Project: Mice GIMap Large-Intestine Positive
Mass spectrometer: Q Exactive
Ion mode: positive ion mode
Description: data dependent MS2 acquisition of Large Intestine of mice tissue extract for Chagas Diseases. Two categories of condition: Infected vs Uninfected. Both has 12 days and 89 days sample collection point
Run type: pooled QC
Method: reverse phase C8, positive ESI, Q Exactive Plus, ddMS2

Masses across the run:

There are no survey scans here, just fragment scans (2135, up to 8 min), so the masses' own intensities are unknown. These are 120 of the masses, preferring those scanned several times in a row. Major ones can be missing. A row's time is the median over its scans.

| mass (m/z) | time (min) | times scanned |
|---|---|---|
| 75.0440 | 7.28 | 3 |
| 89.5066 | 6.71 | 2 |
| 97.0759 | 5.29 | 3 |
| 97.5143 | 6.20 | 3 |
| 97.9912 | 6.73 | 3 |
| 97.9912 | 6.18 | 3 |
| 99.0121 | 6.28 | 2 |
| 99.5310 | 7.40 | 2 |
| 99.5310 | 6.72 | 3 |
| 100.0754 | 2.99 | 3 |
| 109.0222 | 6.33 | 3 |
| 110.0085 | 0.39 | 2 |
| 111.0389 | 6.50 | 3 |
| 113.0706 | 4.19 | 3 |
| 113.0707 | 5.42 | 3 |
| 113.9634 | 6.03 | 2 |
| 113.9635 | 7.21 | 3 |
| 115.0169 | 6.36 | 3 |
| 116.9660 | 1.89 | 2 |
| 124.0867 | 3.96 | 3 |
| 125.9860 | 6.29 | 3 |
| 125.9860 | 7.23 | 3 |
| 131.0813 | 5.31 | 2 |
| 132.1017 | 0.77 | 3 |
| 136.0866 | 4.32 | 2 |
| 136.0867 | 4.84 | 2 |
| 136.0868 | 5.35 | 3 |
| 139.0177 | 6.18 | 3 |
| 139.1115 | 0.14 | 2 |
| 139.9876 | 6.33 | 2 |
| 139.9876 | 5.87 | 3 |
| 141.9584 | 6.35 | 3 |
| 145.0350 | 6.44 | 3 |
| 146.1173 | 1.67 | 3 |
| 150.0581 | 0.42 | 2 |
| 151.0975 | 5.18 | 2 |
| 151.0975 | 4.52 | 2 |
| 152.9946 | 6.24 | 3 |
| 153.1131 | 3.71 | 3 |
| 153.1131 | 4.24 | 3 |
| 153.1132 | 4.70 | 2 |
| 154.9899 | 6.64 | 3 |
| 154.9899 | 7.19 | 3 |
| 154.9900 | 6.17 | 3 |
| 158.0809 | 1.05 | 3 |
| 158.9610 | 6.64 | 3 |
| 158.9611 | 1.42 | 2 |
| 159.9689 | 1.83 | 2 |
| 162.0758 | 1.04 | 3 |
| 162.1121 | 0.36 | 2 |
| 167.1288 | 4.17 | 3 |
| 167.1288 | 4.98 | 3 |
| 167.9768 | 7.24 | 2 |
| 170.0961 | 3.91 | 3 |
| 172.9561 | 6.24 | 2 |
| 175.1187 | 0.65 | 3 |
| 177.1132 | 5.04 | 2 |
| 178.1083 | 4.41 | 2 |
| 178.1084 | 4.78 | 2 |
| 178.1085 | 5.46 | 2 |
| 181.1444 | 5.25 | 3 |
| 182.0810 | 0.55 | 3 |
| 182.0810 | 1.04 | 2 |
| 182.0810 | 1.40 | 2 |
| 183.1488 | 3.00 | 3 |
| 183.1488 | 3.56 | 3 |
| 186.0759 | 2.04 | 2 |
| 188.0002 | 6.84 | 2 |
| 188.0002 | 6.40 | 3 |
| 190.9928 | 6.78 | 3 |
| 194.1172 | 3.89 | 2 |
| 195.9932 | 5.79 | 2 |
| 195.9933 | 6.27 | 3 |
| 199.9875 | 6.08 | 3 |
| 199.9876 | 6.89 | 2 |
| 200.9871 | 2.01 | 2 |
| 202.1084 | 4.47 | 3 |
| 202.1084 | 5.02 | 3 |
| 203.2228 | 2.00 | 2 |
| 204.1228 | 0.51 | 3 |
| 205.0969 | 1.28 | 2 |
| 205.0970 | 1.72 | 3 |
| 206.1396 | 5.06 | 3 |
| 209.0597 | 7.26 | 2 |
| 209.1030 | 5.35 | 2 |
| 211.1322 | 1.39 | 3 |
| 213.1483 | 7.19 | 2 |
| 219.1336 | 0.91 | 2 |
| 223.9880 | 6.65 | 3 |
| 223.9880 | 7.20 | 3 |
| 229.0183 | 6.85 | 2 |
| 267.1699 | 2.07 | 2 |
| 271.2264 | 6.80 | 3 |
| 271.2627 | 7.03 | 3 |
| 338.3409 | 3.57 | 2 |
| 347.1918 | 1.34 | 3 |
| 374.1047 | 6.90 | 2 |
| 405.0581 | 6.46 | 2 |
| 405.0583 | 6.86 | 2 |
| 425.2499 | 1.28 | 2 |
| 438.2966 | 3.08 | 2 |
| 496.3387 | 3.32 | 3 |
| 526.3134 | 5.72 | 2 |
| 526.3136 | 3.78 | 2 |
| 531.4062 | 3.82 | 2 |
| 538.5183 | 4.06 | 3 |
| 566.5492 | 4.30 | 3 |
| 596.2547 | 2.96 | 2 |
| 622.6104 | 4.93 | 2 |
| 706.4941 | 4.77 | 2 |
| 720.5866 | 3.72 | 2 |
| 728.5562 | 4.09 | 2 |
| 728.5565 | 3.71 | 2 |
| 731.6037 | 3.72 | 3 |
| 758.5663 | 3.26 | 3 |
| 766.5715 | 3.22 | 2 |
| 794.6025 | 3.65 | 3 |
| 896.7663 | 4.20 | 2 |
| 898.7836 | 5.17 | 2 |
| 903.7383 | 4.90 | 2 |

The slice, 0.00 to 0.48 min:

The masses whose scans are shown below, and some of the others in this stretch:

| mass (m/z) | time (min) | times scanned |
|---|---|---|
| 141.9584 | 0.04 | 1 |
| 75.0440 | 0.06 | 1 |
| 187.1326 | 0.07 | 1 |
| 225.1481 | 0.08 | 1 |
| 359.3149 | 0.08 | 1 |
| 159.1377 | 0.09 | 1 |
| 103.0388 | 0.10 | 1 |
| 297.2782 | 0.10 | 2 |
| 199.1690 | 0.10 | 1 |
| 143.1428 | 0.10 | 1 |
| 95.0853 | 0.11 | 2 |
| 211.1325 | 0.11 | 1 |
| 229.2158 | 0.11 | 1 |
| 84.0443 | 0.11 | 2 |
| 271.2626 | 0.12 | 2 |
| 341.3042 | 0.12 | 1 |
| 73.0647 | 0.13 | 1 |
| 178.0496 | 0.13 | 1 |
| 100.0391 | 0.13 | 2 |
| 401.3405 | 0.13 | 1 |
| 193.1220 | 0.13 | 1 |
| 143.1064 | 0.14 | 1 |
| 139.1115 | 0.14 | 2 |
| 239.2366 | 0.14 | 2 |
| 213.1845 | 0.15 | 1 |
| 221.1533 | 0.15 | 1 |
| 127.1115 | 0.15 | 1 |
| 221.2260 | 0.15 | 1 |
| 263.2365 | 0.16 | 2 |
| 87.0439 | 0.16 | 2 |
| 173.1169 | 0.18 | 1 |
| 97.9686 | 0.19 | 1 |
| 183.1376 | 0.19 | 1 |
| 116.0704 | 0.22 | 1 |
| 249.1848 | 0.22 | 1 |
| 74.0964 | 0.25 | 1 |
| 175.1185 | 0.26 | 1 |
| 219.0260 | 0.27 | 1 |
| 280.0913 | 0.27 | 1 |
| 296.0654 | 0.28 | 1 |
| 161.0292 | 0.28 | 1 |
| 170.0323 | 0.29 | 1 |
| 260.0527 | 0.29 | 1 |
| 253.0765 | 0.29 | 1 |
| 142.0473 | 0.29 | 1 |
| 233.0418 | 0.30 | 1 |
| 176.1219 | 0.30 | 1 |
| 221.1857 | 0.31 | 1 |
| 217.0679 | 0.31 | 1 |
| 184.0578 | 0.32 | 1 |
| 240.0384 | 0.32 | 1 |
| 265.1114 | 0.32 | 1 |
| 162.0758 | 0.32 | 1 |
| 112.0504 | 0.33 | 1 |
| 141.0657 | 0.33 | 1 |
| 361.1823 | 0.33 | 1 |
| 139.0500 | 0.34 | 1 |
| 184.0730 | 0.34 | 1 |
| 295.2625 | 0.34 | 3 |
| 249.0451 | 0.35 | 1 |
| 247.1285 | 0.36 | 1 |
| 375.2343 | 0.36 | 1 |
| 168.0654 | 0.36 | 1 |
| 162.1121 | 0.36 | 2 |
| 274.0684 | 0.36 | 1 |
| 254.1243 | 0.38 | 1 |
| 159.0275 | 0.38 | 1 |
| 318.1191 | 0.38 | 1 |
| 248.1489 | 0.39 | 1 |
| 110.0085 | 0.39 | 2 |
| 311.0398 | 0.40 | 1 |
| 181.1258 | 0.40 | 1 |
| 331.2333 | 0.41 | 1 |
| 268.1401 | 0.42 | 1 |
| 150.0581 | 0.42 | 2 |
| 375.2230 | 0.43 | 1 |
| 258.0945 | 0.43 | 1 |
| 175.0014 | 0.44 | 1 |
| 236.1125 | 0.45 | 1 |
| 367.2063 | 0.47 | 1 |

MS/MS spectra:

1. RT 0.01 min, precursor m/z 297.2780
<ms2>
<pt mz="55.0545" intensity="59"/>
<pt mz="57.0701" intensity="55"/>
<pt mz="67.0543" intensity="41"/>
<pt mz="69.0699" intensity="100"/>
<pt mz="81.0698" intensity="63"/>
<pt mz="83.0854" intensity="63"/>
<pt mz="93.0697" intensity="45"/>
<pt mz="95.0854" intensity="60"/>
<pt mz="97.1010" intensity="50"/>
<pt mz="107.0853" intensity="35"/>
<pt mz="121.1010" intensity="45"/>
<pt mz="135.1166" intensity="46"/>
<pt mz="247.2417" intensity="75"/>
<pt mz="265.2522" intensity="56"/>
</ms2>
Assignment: A weak lead: FA 18:1 methyl ester, C19H36O2, [M+H]+. (p = 0.65).
Fragment ions:
265.2522 = C18H33O+ loss of CH4O
247.2417 = C18H31+
135.1166 = C10H15+
121.1010 = C9H13+
107.0853 = C8H11+
97.1010 = C7H13+
95.0854 = C7H11+
93.0697 = C7H9+
83.0854 = C6H11+
81.0698 = C6H9+
69.0699 = C5H9+
67.0543 = C5H7+
57.0701 = C4H9+
55.0545 = C4H7+

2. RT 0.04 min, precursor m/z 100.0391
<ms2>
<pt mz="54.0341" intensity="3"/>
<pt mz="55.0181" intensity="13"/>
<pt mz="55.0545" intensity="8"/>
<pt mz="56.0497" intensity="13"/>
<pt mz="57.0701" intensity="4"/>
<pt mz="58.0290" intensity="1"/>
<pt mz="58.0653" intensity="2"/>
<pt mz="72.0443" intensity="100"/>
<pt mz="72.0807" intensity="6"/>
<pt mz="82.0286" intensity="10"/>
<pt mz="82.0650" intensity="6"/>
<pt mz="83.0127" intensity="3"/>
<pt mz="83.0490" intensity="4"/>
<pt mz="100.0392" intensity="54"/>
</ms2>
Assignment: Tentatively Succinimide, O=C1CCC(=O)N1 (C4H5NO2, [M+H]+). (p = 0.56).
Fragment ions:
100.0392 = C4H6NO2+ precursor
82.0286 = C4H4NO+ loss of H2O
72.0443 = C3H6NO+ loss of CO
56.0497 = C3H6N+ loss of CO2
55.0181 = C3H3O+ loss of CH3NO
Chance of each structure for C4H5NO2 [M+H]+:
Succinimide, O=C1CCC(=O)N1 56%
5-iminooxolan-2-one, N=C1CCC(=O)O1 12%
none of these 32%

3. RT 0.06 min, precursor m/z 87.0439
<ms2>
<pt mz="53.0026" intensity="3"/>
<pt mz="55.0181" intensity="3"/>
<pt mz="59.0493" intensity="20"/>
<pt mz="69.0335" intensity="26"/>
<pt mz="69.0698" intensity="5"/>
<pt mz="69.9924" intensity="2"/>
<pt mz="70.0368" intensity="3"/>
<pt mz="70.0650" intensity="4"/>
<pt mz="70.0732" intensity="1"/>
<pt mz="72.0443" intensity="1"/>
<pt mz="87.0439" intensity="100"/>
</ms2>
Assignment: Mass differences fit H2O to 69.0335, CO to 59.0493, CH4O to 55.0181. By mass alone: 69.0335 C4H5O+, 59.0493 C3H7O+, 55.0181 C3H3O+.

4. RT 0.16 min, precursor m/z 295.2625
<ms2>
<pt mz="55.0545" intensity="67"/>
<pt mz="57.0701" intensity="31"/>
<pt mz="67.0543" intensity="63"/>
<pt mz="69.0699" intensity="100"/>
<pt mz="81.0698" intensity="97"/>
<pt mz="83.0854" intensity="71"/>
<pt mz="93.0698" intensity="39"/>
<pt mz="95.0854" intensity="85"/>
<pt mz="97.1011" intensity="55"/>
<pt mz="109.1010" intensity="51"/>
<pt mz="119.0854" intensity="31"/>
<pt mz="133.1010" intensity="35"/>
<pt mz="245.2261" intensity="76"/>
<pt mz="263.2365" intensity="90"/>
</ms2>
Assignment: A weak lead: FA 18:1;O methyl ester, C19H36O3, [M+H-H2O]+. (p = 0.66).
Fragment ions:
263.2365 = C18H31O+ loss of CH4O
245.2261 = C18H29+
133.1010 = C10H13+
119.0854 = C9H11+
109.1010 = C8H13+ loss of C11H22O2
97.1011 = C7H13+ loss of C12H22O2
95.0854 = C7H11+
93.0698 = C7H9+
83.0854 = C6H11+
81.0698 = C6H9+
69.0699 = C5H9+
67.0543 = C5H7+
57.0701 = C4H9+
55.0545 = C4H7+

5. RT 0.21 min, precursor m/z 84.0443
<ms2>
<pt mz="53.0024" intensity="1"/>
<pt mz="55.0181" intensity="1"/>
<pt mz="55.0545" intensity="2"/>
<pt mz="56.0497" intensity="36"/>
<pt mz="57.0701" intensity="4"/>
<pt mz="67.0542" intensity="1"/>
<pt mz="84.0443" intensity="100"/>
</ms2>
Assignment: C4H6NO+; most likely C4H5NO as [M+H]+. No structure assigned. (p = 0.80).
Fragment ions:
84.0443 = C4H6NO+ precursor
56.0497 = C3H6N+ loss of CO

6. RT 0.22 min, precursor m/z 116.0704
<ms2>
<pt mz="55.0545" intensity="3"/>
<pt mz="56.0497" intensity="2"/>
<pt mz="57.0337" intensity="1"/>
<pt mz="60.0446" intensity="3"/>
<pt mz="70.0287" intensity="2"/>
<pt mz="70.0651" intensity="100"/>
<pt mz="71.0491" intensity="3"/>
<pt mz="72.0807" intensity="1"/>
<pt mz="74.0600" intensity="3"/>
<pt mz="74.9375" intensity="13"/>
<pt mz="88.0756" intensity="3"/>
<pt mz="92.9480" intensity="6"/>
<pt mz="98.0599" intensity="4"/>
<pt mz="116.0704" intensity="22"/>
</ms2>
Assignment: Ion formula C5H10NO2+; adduct and structure open. (p = 1.00). Class: Carboxylic acids and derivatives. May be an in-source fragment.
Fragment ions:
116.0704 = C5H10NO2+ precursor
70.0651 = C4H8N+ loss of CH2O2

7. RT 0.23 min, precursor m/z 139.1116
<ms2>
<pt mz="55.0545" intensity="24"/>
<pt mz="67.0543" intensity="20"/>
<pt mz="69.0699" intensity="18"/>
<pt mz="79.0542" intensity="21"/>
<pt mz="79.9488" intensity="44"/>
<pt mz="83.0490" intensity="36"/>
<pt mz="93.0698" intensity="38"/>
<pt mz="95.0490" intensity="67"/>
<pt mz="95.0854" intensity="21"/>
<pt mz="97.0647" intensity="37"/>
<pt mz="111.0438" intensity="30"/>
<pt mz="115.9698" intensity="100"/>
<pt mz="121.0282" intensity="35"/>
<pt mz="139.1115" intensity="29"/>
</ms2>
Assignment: Mass differences fit C3H6 to 97.0647, C2H6O to 93.0698, C4H8 to 83.0490. By mass alone: 97.0647 C6H9O+, 95.0854 C7H11+, 95.0490 C6H7O+, 93.0698 C7H9+, 83.0490 C5H7O+, 79.0542 C6H7+, 69.0699 C5H9+, 67.0543 C5H7+, 55.0545 C4H7+.

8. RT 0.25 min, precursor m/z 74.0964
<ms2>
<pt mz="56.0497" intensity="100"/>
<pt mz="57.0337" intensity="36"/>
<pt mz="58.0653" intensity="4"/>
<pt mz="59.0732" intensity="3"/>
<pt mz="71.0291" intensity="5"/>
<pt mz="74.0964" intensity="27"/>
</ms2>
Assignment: Tentative composition C4H12N+. Much of the strong signal is not assigned to this ion.

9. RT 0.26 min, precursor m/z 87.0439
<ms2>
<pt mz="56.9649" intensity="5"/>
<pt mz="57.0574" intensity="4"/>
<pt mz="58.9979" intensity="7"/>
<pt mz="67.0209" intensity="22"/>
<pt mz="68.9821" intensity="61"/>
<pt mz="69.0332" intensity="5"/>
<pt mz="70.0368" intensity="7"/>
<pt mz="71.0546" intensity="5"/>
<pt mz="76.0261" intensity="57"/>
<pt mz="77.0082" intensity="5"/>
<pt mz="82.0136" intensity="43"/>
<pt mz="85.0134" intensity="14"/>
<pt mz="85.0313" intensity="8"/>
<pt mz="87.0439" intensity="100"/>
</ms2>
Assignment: C4H7O2+; most likely C4H6O2 as [M+H]+. No structure assigned.

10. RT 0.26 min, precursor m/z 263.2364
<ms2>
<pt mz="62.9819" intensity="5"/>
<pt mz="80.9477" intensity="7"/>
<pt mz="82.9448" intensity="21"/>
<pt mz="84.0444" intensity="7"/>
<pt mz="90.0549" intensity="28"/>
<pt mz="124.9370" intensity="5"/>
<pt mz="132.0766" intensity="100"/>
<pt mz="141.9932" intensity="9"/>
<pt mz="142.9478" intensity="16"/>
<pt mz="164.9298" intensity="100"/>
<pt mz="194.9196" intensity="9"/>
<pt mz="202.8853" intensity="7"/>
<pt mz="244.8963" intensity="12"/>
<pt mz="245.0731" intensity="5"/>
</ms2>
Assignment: Ion formula C18H31O+; adduct and structure open. This scan alone may not settle the call. Much of the strong signal is not assigned to this ion.

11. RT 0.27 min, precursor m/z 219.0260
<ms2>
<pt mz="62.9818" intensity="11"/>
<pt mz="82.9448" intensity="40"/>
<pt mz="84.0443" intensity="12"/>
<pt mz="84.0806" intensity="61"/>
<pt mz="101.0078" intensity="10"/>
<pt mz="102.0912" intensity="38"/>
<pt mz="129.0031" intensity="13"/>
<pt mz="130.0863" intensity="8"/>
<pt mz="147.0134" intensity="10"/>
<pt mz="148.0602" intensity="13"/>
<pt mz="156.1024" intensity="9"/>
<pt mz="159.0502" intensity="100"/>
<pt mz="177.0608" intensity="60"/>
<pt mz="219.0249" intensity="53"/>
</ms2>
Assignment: By mass alone: 84.0443 C4H6NO+.

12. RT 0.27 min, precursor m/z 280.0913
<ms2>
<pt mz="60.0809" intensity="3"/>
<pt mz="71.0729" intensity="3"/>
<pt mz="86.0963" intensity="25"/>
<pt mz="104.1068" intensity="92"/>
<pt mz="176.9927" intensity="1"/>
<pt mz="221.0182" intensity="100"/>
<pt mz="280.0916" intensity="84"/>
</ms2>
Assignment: [M+Na]+ of Glycero-3-phosphocholine (C8H20NO6P); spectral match. C[N+](C)(C)CCOP(=O)([O-])OCC(O)CO.
Fragment ions:
280.0916 = C8H20NNaO6P+ precursor
221.0182 = C5H11NaO6P+ (*CCOP(=O)([O-])OCC(O)CO)
176.9927 = C3H7NaO5P+ loss of C5H13NO
104.1068 = C5H14NO+ choline
86.0963 = C5H12N+ loss of C3H8NaO6P
60.0809 = C3H10N+ protonated trimethylamine

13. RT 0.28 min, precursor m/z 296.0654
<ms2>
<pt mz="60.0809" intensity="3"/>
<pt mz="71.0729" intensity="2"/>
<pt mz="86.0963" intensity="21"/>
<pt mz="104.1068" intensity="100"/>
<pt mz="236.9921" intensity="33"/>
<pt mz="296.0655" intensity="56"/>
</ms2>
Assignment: Comes out with scan 12, and together they fit one molecule, C8H20NO6P, as [M+Na]+ there and [M+K]+ here. [M+K]+ of C8H20NO6P, probably Glycero-3-phosphocholine, C[N+](C)(C)CCOP(=O)([O-])OCC(O)CO. (p = 0.87).
Fragment ions:
296.0655 = C8H20KNO6P+ precursor
236.9921 = C5H11KO6P+ (*CCOP(=O)([O-])OCC(O)CO)
104.1068 = C5H14NO+ choline
86.0963 = C5H12N+
Chance of each structure for C8H20NO6P [M+K]+:
Glycero-3-phosphocholine, C[N+](C)(C)CCOP(=O)([O-])OCC(O)CO 87%
none of these 13%

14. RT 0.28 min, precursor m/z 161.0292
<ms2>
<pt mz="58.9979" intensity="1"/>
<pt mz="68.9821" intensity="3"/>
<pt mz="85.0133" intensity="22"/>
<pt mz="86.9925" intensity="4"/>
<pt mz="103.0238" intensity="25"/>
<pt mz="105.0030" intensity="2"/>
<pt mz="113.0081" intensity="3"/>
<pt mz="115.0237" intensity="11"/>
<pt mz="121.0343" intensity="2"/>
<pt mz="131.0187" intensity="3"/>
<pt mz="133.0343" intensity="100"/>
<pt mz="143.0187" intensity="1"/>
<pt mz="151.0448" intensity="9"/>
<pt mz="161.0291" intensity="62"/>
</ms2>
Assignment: Reads as magnesium adduct ion (MgC4H9O5+). (p = 0.59)

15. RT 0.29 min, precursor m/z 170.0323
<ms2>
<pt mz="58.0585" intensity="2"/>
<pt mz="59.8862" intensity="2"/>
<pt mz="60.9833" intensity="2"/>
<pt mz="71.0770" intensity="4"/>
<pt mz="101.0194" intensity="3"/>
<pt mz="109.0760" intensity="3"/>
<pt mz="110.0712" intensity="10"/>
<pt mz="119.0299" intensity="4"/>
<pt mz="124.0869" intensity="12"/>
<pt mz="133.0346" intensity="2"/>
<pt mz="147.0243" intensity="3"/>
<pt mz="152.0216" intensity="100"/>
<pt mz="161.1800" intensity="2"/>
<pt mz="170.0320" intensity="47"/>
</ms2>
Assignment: [M+K]+ of C4H9N3O2, probably Creatine, CN(CC(=O)O)C(=N)N. (p = 0.79). Class: Carboxylic acids and derivatives. Another ion of the same compound would help confirm this.
Fragment ions:
170.0320 = C4H9KN3O2+ precursor
152.0216 = C4H7KN3O+ loss of H2O

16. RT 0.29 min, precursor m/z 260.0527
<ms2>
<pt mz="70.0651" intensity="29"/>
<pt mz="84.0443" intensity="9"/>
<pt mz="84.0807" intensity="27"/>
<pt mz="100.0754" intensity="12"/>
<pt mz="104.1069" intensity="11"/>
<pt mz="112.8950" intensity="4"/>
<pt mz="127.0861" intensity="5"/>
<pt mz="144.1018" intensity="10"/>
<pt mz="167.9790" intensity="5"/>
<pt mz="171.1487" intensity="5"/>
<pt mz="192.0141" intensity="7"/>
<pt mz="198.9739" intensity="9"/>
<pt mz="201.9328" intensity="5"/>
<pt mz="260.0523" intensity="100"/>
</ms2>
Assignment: By mass alone: 127.0861 C6H11N2O+, 104.1069 C5H14NO+, 100.0754 C5H10NO+, 84.0443 C4H6NO+, 70.0651 C4H8N+. Formula candidates: C6H15NO8P+, score 0.14.

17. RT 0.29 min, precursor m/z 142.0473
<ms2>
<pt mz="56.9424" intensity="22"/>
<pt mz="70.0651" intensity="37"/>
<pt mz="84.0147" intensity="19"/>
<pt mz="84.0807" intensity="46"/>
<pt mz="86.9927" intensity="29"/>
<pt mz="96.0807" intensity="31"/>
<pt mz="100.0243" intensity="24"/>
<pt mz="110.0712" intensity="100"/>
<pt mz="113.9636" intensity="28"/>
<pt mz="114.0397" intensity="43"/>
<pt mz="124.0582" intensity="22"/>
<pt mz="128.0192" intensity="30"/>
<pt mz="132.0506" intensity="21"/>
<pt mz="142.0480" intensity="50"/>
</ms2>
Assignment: Tentative composition C4H9NNaO3+. This scan alone may not settle the call. Much of the strong signal is not assigned to this ion.

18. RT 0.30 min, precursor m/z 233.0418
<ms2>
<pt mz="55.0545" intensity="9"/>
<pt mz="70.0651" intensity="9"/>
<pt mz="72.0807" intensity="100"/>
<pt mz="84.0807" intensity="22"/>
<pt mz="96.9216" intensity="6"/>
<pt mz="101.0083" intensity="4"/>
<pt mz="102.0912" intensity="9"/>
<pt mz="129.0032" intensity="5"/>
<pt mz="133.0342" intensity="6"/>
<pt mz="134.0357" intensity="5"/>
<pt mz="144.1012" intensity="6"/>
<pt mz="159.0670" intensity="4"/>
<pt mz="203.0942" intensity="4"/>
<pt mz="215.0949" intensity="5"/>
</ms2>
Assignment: By mass alone: 84.0807 C5H10N+, 72.0807 C4H10N+, 70.0651 C4H8N+, 55.0545 C4H7+.

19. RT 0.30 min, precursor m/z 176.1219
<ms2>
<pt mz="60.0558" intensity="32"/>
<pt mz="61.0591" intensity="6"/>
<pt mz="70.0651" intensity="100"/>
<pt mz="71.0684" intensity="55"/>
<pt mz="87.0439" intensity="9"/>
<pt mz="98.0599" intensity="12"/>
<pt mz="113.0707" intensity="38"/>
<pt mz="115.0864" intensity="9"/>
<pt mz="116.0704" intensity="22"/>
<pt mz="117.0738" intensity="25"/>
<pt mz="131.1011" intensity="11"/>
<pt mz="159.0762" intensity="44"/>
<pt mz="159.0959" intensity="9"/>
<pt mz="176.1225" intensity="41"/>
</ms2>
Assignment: Tentatively Arginine, NC(N)=NCCCC(N)C(=O)O (C6H14N4O2, [M+H]+). (p = 0.65) Class: Carboxylic acids and derivatives. What was isolated is the M+1 isotope of that ion.

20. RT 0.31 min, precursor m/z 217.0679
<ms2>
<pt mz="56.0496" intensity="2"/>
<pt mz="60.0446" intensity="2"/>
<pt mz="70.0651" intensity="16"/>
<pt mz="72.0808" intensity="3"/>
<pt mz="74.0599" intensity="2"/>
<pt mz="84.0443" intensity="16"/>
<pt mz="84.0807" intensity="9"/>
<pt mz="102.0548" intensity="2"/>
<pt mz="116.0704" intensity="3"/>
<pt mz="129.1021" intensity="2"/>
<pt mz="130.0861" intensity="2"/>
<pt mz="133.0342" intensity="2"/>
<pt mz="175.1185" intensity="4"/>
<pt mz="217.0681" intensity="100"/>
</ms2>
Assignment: By mass alone: 84.0443 C4H6NO+, 74.0599 C3H8NO+, 70.0651 C4H8N+, 60.0446 C2H6NO+, 56.0496 C3H6N+.

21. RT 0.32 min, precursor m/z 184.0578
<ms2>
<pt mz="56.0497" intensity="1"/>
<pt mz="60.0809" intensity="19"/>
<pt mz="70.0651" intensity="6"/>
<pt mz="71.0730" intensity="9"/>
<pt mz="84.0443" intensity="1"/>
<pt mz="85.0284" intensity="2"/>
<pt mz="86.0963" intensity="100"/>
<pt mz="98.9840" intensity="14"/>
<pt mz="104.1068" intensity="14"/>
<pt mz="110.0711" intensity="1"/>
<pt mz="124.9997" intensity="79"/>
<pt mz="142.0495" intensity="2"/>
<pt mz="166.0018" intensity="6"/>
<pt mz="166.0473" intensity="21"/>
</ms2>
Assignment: Tentative composition C6H11NNaO4+. Much of the strong signal is not assigned to this ion.

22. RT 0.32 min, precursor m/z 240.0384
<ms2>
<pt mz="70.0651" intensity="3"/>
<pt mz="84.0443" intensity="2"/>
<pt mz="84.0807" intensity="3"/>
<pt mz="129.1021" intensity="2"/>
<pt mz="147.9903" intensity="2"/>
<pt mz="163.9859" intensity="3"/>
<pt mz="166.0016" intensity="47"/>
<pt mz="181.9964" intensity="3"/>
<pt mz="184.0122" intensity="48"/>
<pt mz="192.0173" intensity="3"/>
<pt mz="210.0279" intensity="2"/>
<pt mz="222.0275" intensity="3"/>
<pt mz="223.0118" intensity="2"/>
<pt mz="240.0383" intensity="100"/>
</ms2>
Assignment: No annotation.

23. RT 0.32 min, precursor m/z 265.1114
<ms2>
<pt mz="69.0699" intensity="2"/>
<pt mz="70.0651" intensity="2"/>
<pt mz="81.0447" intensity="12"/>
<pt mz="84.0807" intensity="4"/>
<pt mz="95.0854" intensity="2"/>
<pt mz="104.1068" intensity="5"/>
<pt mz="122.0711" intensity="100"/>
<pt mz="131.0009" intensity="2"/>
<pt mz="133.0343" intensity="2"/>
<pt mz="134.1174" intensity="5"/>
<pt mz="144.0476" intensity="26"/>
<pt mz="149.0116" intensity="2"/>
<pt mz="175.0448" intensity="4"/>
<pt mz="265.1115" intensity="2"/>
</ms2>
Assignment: Ion formula C12H17N4OS+; adduct and structure open. (p = 1.00). Class: Diazines.
Fragment ions:
265.1115 = C12H17N4OS+ precursor
144.0476 = C6H10NOS+ loss of C6H7N3
122.0711 = C6H8N3+ loss of C6H9NOS
81.0447 = C4H5N2+ loss of C8H12N2OS

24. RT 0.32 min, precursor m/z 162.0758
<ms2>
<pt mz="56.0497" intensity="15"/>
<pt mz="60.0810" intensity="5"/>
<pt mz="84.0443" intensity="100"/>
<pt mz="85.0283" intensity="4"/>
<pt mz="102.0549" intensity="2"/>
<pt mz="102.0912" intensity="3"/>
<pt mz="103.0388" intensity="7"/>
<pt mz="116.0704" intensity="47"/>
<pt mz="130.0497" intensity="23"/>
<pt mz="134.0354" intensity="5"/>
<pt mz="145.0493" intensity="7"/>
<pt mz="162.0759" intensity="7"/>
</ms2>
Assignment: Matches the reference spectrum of Glutamic acid gamma methyl ester. Formula C6H11NO4, ion [M+H]+, structure O(C)C(=O)CCC(N)C(=O)O.
Fragment ions:
162.0759 = C6H12NO4+ precursor
145.0493 = C6H9O4+ loss of NH3
130.0497 = C5H8NO3+ loss of CH4O
116.0704 = C5H10NO2+ loss of CH2O2
103.0388 = C4H7O3+ loss of C2H5NO
102.0549 = C4H8NO2+ (*CCC(N)C(=O)O)
85.0283 = C4H5O2+ loss of C2H7NO2
84.0443 = C4H6NO+ loss of C2H6O3
56.0497 = C3H6N+ loss of C3H6O4

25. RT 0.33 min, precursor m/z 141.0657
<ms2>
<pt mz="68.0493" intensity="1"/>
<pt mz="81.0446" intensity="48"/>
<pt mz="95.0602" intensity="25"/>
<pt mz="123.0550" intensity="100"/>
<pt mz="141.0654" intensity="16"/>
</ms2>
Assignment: Tentatively imidazole propionate, O=C(O)CCc1c[nH]cn1 (C6H8N2O2, [M+H]+). (p = 0.53). Class: Azoles.
Fragment ions:
141.0654 = C6H9N2O2+ precursor
123.0550 = C6H7N2O+ loss of H2O
95.0602 = C5H7N2+ loss of CH2O2
81.0446 = C4H5N2+ loss of C2H4O2
Chance of each structure for C6H8N2O2 [M+H]+:
imidazole propionate, O=C(O)CCc1c[nH]cn1 53%
2-(1,2-dihydropyrazin-2-yl)acetic acid, O=C(O)CC1C=NC=CN1 5%
none of these 42%

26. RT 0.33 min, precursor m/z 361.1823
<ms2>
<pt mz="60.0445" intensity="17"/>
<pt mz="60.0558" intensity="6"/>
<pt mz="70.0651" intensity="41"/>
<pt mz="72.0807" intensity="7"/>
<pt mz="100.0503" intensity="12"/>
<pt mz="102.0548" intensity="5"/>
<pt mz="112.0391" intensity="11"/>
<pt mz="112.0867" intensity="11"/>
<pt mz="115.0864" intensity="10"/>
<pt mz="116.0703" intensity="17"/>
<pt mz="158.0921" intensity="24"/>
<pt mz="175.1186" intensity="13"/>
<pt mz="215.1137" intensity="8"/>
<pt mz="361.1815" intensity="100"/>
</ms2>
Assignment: C13H25N6O6+; most likely C13H24N6O6 as [M+H]+. No structure assigned. (p = 0.99). Class: Polypeptides.
Fragment ions:
361.1815 = C13H25N6O6+ precursor
215.1137 = C8H15N4O3+ loss of C5H10N2O3
175.1186 = C6H15N4O2+ loss of C7H10N2O4
158.0921 = C6H12N3O2+
116.0703 = C5H10NO2+
115.0864 = C5H11N2O+
112.0867 = C5H10N3+
112.0391 = C5H6NO2+
102.0548 = C4H8NO2+
100.0503 = C3H6N3O+
72.0807 = C4H10N+
70.0651 = C4H8N+
60.0445 = C2H6NO+

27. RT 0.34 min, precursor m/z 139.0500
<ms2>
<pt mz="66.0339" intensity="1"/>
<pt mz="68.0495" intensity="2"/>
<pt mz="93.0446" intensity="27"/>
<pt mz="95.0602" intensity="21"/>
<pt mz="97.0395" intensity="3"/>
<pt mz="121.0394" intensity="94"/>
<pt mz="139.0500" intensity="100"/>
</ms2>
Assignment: C6H6N2O2, seen as [M+H]+. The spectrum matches Urocanic acid, O=C(O)C=Cc1cnc[nH]1 (MSI level 2).
Fragment ions:
139.0500 = C6H7N2O2+ precursor
121.0394 = C6H5N2O+ loss of H2O
97.0395 = C4H5N2O+ loss of C2H2O
95.0602 = C5H7N2+ loss of CO2
93.0446 = C5H5N2+ loss of CH2O2
68.0495 = C4H6N+ loss of C2HNO2
66.0339 = C4H4N+ loss of C2H3NO2

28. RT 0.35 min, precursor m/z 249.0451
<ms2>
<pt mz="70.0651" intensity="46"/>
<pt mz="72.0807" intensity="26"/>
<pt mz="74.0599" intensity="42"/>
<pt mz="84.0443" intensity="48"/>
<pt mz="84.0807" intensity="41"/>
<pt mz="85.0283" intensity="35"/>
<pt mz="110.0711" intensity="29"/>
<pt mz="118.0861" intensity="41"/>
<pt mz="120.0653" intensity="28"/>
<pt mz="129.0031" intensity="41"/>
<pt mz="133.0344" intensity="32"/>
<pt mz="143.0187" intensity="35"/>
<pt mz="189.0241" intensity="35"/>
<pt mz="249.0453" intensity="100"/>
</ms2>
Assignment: Mass differences fit C2H4O2 to 189.0241. Formula candidates: C9H14ClN2O2S+, score 0.18; C8H14N2O3PS+, score 0.11.

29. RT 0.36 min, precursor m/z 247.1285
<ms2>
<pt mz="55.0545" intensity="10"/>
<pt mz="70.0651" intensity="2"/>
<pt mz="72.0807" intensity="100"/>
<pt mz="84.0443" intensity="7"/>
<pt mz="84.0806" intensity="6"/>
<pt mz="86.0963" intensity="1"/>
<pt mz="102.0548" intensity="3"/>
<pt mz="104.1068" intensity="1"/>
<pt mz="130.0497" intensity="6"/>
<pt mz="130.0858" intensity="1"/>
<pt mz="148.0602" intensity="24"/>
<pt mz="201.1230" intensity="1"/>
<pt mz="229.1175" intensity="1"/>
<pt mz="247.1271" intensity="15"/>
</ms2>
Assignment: Level 2: Val-Glu | C10H18N2O5 | [M+H]+ | CC(C)C(N)C(=O)NC(CCC(=O)O)C(=O)O.
Fragment ions:
247.1271 = C10H19N2O5+ precursor
148.0602 = C5H10NO4+ (*NC(CCC(=O)O)C(=O)O)
130.0497 = C5H8NO3+ loss of C5H11NO2
102.0548 = C4H8NO2+ loss of C6H11NO3
84.0443 = C4H6NO+ loss of C6H13NO4
72.0807 = C4H10N+ valine immonium
55.0545 = C4H7+ loss of C6H12N2O5

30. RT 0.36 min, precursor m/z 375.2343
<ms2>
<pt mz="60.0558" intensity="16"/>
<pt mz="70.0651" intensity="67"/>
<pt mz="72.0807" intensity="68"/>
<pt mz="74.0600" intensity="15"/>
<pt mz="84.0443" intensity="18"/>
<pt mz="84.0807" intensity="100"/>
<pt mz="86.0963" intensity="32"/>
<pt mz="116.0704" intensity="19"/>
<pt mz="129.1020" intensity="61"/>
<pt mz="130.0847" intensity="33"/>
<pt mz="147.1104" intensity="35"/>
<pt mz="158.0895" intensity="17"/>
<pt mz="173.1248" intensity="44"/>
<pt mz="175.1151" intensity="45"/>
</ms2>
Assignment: Tentatively threonylvalylarginine, CC(C)C(NC(=O)C(N)C(C)O)C(=O)NC(CCCN=C(N)N)C(=O)O or a related isomer (C15H30N6O5, [M+H]+). (p = 0.51). Class: Polypeptides.
Fragment ions:
129.1020 = C6H13N2O+
116.0704 = C5H10NO2+
86.0963 = C5H12N+
84.0807 = C5H10N+
84.0443 = C4H6NO+
74.0600 = C3H8NO+
72.0807 = C4H10N+
70.0651 = C4H8N+
Chance of each structure for C15H30N6O5 [M+H]+:
threonylvalylarginine, CC(C)C(NC(=O)C(N)C(C)O)C(=O)NC(CCCN=C(N)N)C(=O)O 39%
none of these 61%

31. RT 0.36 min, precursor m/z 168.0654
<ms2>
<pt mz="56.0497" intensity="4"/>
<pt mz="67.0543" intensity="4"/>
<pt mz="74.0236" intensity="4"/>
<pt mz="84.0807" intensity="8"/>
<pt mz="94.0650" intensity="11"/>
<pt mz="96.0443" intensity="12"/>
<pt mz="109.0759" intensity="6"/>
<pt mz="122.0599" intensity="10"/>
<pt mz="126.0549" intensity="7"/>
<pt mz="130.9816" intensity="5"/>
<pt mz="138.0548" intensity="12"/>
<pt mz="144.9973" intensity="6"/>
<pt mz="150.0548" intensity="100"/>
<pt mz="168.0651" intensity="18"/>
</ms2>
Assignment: C8H10NO3+; most likely C8H9NO3 as [M+H]+. No structure assigned. (p = 0.79).
Fragment ions:
168.0651 = C8H10NO3+ precursor
150.0548 = C8H8NO2+ loss of H2O
138.0548 = C7H8NO2+ loss of CH2O
126.0549 = C6H8NO2+ loss of C2H2O
122.0599 = C7H8NO+ loss of CH2O2
96.0443 = C5H6NO+ loss of C3H4O2
94.0650 = C6H8N+ loss of C2H2O3
84.0807 = C5H10N+ loss of C3O3
74.0236 = C2H4NO2+ loss of C6H6O
Chance of each structure for C8H9NO3 [M+H]+:
Pyridoxal, Cc1ncc(CO)c(C=O)c1O 47%
none of these 53%

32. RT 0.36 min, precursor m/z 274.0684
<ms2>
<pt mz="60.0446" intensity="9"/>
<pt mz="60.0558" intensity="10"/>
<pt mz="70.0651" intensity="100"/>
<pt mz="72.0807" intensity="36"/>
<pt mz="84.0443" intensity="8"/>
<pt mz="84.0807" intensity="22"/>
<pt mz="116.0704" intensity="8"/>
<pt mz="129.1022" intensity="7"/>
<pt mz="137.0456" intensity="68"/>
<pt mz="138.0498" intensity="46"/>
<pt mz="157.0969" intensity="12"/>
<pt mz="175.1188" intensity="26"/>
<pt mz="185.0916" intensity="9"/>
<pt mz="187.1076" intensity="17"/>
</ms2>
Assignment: Tentative composition C9H17KNO6+. Another ion of the same compound would help confirm this.

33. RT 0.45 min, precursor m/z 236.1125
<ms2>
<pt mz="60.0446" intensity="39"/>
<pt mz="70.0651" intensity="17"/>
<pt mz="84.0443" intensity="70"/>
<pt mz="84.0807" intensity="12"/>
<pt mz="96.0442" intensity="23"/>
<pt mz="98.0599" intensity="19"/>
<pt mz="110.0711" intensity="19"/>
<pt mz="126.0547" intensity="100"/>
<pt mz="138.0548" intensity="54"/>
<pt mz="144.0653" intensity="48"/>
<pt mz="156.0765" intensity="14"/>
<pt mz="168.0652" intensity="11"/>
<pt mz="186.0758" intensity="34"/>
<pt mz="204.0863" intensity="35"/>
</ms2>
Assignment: Likely Methyl 2-acetamido-2-deoxy-glucopyranoside, COC1OC(CO)C(O)C(O)C1NC(C)=O or a close isomer (C9H17NO6, [M+H]+). (p = 0.83).
Fragment ions:
204.0863 = C8H14NO5+ loss of CH4O
186.0758 = C8H12NO4+
168.0652 = C8H10NO3+
144.0653 = C6H10NO3+ loss of C3H8O3
138.0548 = C7H8NO2+
126.0547 = C6H8NO2+
98.0599 = C5H8NO+ loss of C4H10O5
96.0442 = C5H6NO+
84.0807 = C5H10N+ loss of C4H8O6
84.0443 = C4H6NO+ loss of C5H12O5
70.0651 = C4H8N+ loss of C5H10O6
60.0446 = C2H6NO+ loss of C7H12O5
Chance of each structure for C9H17NO6 [M+H]+:
Methyl 2-acetamido-2-deoxy-glucopyranoside, COC1OC(CO)C(O)C(O)C1NC(C)=O 29%
COC1OC(CO)C(O)C(NC(C)=O)C1O 4%
COC1OC(C(O)CO)C(O)C1NC(C)=O 3%
none of these 64%

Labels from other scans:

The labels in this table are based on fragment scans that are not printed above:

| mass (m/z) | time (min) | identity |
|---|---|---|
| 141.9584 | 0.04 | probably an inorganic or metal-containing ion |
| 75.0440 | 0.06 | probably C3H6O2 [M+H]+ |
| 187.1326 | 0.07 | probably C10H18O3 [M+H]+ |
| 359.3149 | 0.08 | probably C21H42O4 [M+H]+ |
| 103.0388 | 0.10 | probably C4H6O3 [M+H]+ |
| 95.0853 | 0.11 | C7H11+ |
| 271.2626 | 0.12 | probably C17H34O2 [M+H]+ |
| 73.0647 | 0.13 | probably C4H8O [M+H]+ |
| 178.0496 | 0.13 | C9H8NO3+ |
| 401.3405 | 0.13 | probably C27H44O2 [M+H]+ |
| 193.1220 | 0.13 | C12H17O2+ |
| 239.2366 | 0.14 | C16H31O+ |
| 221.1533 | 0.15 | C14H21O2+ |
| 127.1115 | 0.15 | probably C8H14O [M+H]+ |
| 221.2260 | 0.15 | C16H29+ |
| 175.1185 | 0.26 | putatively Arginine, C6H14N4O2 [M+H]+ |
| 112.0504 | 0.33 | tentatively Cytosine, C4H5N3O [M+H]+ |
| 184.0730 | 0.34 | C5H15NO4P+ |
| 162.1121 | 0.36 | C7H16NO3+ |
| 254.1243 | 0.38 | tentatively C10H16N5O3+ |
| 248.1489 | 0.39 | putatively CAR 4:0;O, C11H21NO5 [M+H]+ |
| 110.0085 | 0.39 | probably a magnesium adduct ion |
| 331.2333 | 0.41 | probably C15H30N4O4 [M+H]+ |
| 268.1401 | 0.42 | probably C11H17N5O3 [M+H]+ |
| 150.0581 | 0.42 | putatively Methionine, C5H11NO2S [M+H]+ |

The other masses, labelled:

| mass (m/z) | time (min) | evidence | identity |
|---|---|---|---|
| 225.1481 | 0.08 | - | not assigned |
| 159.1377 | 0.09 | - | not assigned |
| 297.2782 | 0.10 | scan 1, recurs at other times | tentatively FA 18:1 methyl ester, C19H36O2 [M+H]+ (perhaps background, or a peak's tail) |
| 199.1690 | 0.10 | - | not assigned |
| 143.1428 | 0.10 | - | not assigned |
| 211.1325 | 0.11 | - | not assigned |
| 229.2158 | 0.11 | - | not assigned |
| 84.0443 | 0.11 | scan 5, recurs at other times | probably C4H5NO [M+H]+ (perhaps background, or a peak's tail) |
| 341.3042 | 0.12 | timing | probably [M+H-H2O]+ of the molecule that gives 359.3149 (C21H42O4) |
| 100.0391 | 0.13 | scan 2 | tentatively Succinimide, C4H5NO2 [M+H]+ |
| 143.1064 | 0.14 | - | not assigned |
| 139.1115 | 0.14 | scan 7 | not assigned |
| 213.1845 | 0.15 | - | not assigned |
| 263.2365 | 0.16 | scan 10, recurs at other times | probably C18H31O+ (the spectrum may be mixed) (perhaps background, or a peak's tail) |
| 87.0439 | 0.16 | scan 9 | probably C4H6O2 [M+H]+ |
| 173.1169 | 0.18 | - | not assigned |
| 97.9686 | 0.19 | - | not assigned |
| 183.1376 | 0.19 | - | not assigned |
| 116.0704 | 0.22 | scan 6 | C5H10NO2+ |
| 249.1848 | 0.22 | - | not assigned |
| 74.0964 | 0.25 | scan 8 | tentatively C4H12N+ (the spectrum may be mixed) |
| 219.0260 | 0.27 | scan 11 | not assigned |
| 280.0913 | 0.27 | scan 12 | putatively Glycero-3-phosphocholine, C8H20NO6P [M+Na]+ |
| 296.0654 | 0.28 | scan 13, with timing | probably [M+K]+ of the molecule that gives 280.0913 (putatively Glycero-3-phosphocholine) |
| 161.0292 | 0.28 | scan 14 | probably a magnesium adduct ion |
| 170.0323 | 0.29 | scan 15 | likely Creatine, C4H9N3O2 [M+K]+ |
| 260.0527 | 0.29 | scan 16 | not assigned |
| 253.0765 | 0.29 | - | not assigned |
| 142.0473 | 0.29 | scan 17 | tentatively C4H9NNaO3+ (the spectrum may be mixed) |
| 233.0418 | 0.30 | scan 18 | not assigned |
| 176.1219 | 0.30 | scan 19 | perhaps an isotope peak of C6H15N4O2+ |
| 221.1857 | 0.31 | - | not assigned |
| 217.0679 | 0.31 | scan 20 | not assigned |
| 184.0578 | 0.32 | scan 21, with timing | probably [M+Na]+ of the molecule that gives 162.0758 (putatively Glutamic acid gamma methyl ester) |
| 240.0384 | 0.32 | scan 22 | not assigned |
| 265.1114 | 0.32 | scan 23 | C12H17N4OS+ |
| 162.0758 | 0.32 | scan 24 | putatively Glutamic acid gamma methyl ester, C6H11NO4 [M+H]+ |
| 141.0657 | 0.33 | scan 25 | tentatively imidazole propionate, C6H8N2O2 [M+H]+ |
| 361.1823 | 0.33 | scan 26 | probably C13H24N6O6 [M+H]+ |
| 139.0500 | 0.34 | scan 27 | putatively Urocanic acid, C6H6N2O2 [M+H]+ |
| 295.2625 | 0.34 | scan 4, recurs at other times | tentatively FA 18:1;O methyl ester, C19H36O3 [M+H-H2O]+ (perhaps background, or a peak's tail) |
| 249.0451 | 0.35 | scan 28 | not assigned |
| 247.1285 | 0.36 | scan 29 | putatively Val-Glu, C10H18N2O5 [M+H]+ |
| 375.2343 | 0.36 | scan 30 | tentatively threonylvalylarginine or an isomer, C15H30N6O5 [M+H]+ |
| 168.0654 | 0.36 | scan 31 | probably C8H9NO3 [M+H]+ |
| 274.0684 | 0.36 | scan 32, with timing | probably [M+K]+ of the molecule that gives 236.1125 (likely Methyl 2-acetamido-2-deoxy-glucopyranoside or an isomer) |
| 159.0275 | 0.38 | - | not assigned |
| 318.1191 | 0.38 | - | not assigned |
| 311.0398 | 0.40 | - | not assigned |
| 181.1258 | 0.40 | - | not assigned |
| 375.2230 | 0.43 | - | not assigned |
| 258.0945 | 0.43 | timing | probably [M+Na]+ of the molecule that gives 236.1125 (likely Methyl 2-acetamido-2-deoxy-glucopyranoside or an isomer) |
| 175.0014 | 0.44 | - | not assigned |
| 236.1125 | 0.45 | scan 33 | likely Methyl 2-acetamido-2-deoxy-glucopyranoside or an isomer, C9H17NO6 [M+H]+ |
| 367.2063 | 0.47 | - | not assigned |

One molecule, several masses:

- At 0.08 min, 2 masses probably come from one molecule, C21H42O4: 359.3149 [M+H]+ and 341.3042 [M+H-H2O]+.
- At 0.27 min, 2 masses probably come from one molecule, putatively Glycero-3-phosphocholine (C8H20NO6P): 280.0913 [M+Na]+ and 296.0654 [M+K]+.
- At 0.32 min, 2 masses probably come from one molecule, putatively Glutamic acid gamma methyl ester (C6H11NO4): 162.0758 [M+H]+ and 184.0578 [M+Na]+.
- At 0.45 min, 3 masses probably come from one molecule, likely Methyl 2-acetamido-2-deoxy-glucopyranoside or an isomer (C9H17NO6): 236.1125 [M+H]+, 258.0945 [M+Na]+ and 274.0684 [M+K]+.